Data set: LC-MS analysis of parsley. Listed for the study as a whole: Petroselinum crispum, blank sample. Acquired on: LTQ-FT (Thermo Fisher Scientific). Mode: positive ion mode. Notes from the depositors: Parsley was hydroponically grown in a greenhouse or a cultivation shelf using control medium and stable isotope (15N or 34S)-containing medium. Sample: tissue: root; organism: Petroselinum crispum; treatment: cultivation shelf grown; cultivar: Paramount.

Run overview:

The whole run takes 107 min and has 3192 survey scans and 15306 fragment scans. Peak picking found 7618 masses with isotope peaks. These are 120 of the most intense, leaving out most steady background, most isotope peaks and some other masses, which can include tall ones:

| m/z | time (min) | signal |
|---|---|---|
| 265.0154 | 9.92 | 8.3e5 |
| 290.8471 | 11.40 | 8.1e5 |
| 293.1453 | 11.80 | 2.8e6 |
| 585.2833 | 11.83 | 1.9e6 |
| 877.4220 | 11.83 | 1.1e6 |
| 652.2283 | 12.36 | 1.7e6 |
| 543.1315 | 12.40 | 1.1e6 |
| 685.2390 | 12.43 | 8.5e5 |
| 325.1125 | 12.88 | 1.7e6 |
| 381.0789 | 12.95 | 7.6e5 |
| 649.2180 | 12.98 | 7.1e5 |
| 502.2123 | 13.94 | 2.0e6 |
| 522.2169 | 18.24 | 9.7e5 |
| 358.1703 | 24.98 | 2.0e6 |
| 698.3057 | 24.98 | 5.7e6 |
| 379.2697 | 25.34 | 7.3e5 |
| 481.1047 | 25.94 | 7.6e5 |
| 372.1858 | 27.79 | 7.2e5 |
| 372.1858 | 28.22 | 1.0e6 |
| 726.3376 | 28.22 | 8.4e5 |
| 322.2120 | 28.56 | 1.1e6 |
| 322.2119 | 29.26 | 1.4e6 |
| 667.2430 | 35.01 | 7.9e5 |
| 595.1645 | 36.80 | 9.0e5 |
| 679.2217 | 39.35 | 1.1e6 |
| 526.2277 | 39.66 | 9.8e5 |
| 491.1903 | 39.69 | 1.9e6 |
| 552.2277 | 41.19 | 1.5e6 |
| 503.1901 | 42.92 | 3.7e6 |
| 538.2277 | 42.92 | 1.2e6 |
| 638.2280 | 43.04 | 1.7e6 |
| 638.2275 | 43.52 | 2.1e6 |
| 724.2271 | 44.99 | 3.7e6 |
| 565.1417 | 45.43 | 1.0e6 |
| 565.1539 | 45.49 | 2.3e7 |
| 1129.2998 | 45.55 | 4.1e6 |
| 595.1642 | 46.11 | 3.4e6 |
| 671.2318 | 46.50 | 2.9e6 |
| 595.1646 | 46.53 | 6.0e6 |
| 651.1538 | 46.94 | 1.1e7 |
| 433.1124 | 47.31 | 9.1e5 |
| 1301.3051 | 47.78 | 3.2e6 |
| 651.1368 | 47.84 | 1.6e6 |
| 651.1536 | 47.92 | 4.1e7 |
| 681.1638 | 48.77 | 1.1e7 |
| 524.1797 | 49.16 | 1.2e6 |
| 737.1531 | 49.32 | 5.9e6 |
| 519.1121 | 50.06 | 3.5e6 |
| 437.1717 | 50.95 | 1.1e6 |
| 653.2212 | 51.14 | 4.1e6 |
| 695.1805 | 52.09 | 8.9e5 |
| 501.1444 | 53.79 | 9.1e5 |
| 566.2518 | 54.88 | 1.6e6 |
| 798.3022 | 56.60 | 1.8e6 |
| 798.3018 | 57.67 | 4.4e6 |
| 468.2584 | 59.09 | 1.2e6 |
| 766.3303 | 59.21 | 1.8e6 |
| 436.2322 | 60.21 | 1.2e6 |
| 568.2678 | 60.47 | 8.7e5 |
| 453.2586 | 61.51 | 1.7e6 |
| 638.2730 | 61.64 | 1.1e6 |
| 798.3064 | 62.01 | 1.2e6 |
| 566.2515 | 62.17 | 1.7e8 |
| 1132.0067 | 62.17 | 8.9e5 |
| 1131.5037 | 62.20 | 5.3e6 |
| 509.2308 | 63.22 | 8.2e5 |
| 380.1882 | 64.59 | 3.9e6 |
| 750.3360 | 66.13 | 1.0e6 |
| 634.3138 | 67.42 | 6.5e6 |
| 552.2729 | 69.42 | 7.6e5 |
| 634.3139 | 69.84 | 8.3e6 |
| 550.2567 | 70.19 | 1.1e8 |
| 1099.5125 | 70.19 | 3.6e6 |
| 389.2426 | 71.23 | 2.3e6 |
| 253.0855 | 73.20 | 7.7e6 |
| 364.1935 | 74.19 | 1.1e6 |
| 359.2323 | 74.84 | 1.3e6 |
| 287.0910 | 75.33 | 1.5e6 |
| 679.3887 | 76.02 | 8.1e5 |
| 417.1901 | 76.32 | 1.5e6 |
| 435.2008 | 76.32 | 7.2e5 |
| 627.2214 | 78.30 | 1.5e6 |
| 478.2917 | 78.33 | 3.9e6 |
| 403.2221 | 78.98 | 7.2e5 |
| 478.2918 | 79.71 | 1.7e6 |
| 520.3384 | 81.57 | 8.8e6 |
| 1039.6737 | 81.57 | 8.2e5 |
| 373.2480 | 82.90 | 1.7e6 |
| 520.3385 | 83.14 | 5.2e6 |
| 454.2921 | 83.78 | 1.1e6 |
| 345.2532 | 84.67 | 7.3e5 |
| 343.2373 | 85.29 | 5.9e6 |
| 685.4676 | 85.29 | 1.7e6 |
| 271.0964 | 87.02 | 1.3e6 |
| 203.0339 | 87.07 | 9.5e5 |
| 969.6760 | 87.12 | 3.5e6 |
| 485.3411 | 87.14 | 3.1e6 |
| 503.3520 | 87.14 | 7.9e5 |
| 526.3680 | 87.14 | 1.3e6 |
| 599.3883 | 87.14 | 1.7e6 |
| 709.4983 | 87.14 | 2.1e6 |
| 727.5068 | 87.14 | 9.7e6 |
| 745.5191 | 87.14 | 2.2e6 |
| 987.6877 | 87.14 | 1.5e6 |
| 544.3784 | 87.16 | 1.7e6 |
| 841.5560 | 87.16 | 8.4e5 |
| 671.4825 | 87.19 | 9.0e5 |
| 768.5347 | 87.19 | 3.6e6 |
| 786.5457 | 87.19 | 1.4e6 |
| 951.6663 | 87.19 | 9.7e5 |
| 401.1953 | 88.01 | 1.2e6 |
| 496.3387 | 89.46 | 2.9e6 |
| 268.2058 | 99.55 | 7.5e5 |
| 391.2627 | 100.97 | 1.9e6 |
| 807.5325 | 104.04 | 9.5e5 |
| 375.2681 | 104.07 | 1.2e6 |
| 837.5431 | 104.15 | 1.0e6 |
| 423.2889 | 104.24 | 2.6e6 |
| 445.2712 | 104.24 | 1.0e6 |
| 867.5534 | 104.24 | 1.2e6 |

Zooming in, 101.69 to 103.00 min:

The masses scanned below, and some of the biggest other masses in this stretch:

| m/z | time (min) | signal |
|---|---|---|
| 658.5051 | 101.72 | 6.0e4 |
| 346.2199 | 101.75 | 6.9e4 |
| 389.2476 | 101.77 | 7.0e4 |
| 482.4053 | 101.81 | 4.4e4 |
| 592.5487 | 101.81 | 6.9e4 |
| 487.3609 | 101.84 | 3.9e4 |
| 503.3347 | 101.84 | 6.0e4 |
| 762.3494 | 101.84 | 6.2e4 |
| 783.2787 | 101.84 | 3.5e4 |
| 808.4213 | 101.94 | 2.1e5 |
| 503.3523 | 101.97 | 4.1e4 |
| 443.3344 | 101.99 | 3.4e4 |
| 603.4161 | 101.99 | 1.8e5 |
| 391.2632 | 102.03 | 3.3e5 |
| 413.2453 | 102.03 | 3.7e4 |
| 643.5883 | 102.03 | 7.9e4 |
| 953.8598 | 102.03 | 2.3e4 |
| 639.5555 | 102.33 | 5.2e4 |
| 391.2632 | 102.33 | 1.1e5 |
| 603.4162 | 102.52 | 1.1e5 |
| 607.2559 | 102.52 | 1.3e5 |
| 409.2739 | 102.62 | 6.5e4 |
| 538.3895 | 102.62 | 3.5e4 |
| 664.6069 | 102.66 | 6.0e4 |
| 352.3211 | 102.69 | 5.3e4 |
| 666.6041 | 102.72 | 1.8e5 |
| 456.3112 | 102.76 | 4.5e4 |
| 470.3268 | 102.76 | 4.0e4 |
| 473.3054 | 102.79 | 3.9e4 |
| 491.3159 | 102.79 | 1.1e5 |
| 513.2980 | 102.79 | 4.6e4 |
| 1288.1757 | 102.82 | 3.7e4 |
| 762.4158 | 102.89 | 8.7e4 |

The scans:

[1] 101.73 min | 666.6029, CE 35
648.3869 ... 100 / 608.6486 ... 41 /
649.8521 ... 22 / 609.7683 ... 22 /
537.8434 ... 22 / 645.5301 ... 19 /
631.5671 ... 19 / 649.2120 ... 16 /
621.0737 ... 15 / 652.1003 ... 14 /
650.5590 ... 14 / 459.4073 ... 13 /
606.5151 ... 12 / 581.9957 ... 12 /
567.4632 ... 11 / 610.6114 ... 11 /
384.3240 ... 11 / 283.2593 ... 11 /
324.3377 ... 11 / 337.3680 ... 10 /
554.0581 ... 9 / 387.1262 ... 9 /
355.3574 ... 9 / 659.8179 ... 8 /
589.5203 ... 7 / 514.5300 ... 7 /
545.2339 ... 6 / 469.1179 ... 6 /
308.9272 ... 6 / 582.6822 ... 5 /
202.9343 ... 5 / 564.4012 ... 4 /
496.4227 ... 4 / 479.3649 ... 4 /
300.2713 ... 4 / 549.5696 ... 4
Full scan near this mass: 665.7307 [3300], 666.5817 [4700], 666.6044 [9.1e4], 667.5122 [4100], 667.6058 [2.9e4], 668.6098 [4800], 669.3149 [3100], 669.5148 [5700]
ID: Tentative composition C41H80NO5+. Much of the strong signal is not assigned to this ion.

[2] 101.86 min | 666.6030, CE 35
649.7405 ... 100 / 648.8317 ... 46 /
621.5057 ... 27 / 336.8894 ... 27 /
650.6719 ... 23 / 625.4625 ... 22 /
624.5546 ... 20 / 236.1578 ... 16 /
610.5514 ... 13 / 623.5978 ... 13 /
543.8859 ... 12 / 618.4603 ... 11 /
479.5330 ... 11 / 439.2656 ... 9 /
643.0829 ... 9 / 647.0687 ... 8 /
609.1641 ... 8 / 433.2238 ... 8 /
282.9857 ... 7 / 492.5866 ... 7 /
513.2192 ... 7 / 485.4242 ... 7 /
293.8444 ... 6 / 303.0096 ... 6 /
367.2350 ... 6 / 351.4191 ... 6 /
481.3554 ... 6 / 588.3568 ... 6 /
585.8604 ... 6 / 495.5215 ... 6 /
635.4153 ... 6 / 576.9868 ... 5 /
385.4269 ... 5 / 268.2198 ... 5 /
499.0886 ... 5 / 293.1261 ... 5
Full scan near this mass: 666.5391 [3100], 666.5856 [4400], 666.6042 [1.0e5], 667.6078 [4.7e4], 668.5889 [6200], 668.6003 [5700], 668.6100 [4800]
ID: Neutral losses: C3H6 to 624.5546, HNCO to 623.5978.

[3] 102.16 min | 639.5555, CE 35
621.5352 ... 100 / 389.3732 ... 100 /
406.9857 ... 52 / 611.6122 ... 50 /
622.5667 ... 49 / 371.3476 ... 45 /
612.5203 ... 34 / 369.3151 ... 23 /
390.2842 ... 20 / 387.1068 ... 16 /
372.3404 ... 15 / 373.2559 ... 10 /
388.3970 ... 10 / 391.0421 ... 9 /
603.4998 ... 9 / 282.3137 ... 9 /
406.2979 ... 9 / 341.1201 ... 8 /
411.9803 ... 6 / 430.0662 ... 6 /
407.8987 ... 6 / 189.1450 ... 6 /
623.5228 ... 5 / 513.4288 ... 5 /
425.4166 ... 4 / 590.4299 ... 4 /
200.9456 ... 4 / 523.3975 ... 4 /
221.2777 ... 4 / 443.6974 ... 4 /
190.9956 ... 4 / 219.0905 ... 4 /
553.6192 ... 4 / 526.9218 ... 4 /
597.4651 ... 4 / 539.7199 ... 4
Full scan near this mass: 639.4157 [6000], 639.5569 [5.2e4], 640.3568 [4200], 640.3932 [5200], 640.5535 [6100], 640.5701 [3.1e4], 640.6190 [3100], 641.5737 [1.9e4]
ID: Tentative composition C39H75O6+. This scan alone may not settle the call. Much of the strong signal is not assigned to this ion.

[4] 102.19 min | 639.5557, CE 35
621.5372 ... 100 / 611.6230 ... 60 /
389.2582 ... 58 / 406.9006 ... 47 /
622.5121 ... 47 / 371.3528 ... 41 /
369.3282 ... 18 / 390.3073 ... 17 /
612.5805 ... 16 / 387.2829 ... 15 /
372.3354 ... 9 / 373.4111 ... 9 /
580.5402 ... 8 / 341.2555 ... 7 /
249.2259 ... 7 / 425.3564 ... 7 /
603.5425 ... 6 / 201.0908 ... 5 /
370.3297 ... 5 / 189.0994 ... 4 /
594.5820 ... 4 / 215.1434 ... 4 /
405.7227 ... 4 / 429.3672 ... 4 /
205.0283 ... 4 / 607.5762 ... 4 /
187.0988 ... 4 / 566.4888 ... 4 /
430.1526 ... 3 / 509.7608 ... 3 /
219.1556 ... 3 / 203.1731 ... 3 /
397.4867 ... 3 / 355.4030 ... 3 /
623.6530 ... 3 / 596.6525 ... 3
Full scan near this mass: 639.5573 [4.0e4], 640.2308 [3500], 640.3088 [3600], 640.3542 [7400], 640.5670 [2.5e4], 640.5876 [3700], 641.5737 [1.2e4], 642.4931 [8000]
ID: Tentative composition C39H75O6+. Much of the strong signal is not assigned to this ion.

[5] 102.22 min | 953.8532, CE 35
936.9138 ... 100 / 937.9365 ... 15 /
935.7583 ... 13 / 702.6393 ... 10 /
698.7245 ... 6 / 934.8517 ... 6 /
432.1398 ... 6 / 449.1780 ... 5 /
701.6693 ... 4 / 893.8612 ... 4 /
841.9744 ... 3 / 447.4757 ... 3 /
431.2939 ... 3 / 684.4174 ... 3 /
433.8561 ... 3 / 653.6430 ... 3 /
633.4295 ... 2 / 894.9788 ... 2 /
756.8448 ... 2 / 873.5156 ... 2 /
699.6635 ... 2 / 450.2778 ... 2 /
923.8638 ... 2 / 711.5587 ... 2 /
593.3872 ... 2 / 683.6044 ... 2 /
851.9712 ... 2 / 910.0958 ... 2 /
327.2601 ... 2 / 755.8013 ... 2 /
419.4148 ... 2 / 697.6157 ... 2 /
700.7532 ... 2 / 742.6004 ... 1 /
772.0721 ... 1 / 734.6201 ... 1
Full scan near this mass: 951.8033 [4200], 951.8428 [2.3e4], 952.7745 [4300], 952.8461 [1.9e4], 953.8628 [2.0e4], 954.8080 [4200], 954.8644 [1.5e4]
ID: Tentative composition C62H113O6+. Much of the strong signal is not assigned to this ion.

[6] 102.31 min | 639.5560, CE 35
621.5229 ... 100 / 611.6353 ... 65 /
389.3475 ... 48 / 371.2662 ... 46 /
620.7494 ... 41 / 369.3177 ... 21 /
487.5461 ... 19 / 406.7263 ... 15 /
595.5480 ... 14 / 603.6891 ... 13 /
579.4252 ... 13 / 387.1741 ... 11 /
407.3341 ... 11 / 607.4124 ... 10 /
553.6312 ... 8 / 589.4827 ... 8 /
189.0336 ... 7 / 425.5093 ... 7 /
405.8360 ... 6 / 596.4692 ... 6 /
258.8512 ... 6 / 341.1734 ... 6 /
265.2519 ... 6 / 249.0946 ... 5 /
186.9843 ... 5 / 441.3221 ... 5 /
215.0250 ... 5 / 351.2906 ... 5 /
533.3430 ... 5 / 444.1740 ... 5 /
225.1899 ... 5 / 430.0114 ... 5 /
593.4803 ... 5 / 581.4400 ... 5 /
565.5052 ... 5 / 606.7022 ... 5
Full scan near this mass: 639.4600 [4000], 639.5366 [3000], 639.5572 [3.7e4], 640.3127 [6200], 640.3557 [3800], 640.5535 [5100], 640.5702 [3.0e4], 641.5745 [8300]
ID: Tentative composition C39H75O6+. This scan alone may not settle the call. Much of the strong signal is not assigned to this ion.

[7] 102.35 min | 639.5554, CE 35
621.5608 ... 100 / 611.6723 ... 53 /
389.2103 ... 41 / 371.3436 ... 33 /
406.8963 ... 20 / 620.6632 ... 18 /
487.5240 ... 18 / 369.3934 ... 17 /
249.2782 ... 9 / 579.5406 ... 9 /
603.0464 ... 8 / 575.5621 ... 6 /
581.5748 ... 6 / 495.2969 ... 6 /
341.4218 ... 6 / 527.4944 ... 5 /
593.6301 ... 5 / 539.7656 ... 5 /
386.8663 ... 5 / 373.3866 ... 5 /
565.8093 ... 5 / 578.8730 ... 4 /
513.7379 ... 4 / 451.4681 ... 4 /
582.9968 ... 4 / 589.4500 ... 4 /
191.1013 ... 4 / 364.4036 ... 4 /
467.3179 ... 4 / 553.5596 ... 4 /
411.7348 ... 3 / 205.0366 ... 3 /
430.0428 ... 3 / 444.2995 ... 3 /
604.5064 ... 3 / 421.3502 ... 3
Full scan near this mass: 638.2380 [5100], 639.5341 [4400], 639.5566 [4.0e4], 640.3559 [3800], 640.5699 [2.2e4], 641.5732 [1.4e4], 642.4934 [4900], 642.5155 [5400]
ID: Tentative composition C39H75O6+. This scan alone may not settle the call. Much of the strong signal is not assigned to this ion.

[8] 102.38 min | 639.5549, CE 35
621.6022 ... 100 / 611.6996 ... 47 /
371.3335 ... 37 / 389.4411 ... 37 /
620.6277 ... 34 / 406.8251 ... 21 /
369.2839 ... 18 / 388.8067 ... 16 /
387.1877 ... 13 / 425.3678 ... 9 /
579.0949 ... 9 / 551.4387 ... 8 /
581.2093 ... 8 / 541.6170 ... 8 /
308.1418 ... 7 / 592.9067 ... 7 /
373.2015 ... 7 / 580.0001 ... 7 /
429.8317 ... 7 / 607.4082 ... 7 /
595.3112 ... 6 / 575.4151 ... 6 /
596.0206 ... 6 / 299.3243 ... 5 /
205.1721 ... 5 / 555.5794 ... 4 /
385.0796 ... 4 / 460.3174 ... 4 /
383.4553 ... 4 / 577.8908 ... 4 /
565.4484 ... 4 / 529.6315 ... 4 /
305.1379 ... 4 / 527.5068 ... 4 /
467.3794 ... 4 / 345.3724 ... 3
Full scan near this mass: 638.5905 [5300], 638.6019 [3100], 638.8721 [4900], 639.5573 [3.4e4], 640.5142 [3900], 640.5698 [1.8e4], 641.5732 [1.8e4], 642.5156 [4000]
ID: Tentative composition C39H75O6+. This scan alone may not settle the call. Much of the strong signal is not assigned to this ion.

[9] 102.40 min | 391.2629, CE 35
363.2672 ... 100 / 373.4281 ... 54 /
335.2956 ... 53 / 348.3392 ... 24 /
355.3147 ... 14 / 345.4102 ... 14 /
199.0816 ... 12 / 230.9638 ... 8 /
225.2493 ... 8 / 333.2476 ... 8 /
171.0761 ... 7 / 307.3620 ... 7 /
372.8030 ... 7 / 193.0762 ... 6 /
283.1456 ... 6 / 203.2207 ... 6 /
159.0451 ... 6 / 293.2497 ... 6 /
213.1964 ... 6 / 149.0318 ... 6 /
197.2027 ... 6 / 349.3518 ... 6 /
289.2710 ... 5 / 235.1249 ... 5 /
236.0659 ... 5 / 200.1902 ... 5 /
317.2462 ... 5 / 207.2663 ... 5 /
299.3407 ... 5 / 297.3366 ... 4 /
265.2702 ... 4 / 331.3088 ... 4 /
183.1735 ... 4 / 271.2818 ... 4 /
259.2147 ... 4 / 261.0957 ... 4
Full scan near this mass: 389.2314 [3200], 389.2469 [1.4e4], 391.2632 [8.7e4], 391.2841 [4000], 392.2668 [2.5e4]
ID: Neutral losses: CO to 363.2672. Low-mass fragments fit 171.0761 C7H11N2O3+.

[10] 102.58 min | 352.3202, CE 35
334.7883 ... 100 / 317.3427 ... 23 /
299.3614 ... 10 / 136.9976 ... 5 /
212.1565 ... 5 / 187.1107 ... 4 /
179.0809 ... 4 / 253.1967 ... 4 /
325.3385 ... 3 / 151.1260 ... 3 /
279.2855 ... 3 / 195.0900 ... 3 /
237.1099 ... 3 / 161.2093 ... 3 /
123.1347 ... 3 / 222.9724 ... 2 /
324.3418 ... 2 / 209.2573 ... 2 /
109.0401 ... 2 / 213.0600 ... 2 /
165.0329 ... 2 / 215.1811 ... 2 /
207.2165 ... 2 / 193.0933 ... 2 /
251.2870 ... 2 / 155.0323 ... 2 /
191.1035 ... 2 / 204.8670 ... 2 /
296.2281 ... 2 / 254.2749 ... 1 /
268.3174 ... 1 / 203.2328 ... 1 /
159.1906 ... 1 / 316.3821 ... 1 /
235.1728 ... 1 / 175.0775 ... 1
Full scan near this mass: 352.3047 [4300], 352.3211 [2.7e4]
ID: Tentative composition C22H42NO2+. This scan alone may not settle the call. Much of the strong signal is not assigned to this ion.

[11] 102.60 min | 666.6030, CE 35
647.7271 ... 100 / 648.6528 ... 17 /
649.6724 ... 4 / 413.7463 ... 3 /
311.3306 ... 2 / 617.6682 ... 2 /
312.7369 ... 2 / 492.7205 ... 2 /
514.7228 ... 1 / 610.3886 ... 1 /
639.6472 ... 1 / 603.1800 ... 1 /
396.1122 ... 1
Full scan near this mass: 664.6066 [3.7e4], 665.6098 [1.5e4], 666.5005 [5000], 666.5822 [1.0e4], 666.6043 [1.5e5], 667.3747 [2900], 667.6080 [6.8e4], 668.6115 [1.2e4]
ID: Likely inorganic or metal-containing ion.

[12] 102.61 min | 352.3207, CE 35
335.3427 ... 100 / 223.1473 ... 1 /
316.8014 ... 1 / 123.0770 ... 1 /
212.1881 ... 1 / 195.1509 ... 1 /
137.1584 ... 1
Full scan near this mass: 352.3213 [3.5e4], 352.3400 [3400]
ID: Tentative composition C22H42NO2+. Much of the strong signal is not assigned to this ion.

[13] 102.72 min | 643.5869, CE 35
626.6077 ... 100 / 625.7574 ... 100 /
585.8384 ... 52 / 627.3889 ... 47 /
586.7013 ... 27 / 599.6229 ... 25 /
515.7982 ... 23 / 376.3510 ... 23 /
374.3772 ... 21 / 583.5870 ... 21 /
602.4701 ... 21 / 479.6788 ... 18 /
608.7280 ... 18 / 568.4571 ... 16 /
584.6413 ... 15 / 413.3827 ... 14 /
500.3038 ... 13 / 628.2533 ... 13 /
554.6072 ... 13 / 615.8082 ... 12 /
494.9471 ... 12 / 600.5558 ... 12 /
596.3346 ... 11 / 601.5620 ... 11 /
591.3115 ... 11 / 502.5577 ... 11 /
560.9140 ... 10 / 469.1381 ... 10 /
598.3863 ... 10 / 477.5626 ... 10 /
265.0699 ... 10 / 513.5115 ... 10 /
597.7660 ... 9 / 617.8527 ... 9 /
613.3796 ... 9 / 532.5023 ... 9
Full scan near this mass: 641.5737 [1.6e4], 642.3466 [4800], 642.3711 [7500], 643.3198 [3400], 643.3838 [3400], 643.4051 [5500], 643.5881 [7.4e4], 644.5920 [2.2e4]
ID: Likely inorganic or metal-containing ion.

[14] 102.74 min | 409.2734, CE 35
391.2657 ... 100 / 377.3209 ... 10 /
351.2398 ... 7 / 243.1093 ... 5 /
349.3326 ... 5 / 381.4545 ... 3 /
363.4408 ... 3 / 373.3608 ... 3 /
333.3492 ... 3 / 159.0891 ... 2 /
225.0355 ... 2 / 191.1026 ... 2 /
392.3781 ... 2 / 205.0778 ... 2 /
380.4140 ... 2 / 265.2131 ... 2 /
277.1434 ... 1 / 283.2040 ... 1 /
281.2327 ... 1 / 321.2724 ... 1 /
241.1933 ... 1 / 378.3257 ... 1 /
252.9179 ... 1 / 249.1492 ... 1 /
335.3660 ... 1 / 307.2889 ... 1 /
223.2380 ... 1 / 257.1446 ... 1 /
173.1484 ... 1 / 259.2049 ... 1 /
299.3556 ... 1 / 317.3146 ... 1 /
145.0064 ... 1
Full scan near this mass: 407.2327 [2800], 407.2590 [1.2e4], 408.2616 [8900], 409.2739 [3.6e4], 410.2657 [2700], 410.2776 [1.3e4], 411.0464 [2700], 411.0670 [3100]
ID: Tentative composition C27H37O3+.

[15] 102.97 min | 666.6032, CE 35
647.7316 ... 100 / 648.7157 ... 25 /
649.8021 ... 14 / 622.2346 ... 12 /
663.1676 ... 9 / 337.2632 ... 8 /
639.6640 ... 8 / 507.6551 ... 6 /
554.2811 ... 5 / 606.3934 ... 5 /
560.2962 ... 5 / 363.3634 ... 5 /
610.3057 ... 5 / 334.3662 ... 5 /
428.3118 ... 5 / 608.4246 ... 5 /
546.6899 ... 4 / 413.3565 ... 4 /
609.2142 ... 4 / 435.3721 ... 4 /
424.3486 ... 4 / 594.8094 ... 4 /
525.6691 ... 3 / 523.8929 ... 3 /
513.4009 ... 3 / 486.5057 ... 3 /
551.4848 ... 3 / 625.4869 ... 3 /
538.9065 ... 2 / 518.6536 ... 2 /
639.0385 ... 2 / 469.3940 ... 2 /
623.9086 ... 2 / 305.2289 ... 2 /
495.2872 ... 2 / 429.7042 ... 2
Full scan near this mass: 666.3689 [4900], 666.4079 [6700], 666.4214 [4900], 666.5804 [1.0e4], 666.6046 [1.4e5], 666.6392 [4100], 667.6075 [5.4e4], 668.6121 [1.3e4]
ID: Tentative composition C41H80NO5+. This scan alone may not settle the call. Much of the strong signal is not assigned to this ion.

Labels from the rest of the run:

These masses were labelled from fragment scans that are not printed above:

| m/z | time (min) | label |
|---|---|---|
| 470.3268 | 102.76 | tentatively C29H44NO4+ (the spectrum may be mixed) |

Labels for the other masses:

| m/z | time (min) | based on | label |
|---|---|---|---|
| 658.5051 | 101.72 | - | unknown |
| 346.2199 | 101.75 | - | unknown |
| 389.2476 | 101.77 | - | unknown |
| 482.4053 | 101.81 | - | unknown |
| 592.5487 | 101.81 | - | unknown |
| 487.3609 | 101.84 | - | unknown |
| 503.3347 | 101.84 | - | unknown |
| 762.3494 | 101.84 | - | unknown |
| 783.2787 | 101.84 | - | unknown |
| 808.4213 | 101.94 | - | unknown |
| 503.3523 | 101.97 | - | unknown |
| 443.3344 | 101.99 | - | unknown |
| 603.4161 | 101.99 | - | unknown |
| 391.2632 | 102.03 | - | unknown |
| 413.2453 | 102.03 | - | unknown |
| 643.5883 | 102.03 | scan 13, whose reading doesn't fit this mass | unknown |
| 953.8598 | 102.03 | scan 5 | tentatively C62H113O6+ (the spectrum may be mixed) |
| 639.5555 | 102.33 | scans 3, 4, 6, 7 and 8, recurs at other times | tentatively C39H75O6+ (the spectrum may be mixed) (perhaps background, or a peak's tail) |
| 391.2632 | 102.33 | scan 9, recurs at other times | unknown (perhaps background, or a peak's tail) |
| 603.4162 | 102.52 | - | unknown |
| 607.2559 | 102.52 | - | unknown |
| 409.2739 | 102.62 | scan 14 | tentatively C27H37O3+ |
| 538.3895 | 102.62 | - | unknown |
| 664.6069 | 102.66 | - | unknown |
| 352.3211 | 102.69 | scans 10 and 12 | tentatively C22H42NO2+ (the spectrum may be mixed) |
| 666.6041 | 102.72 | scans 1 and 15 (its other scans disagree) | tentatively C41H80NO5+ (the spectrum may be mixed) |
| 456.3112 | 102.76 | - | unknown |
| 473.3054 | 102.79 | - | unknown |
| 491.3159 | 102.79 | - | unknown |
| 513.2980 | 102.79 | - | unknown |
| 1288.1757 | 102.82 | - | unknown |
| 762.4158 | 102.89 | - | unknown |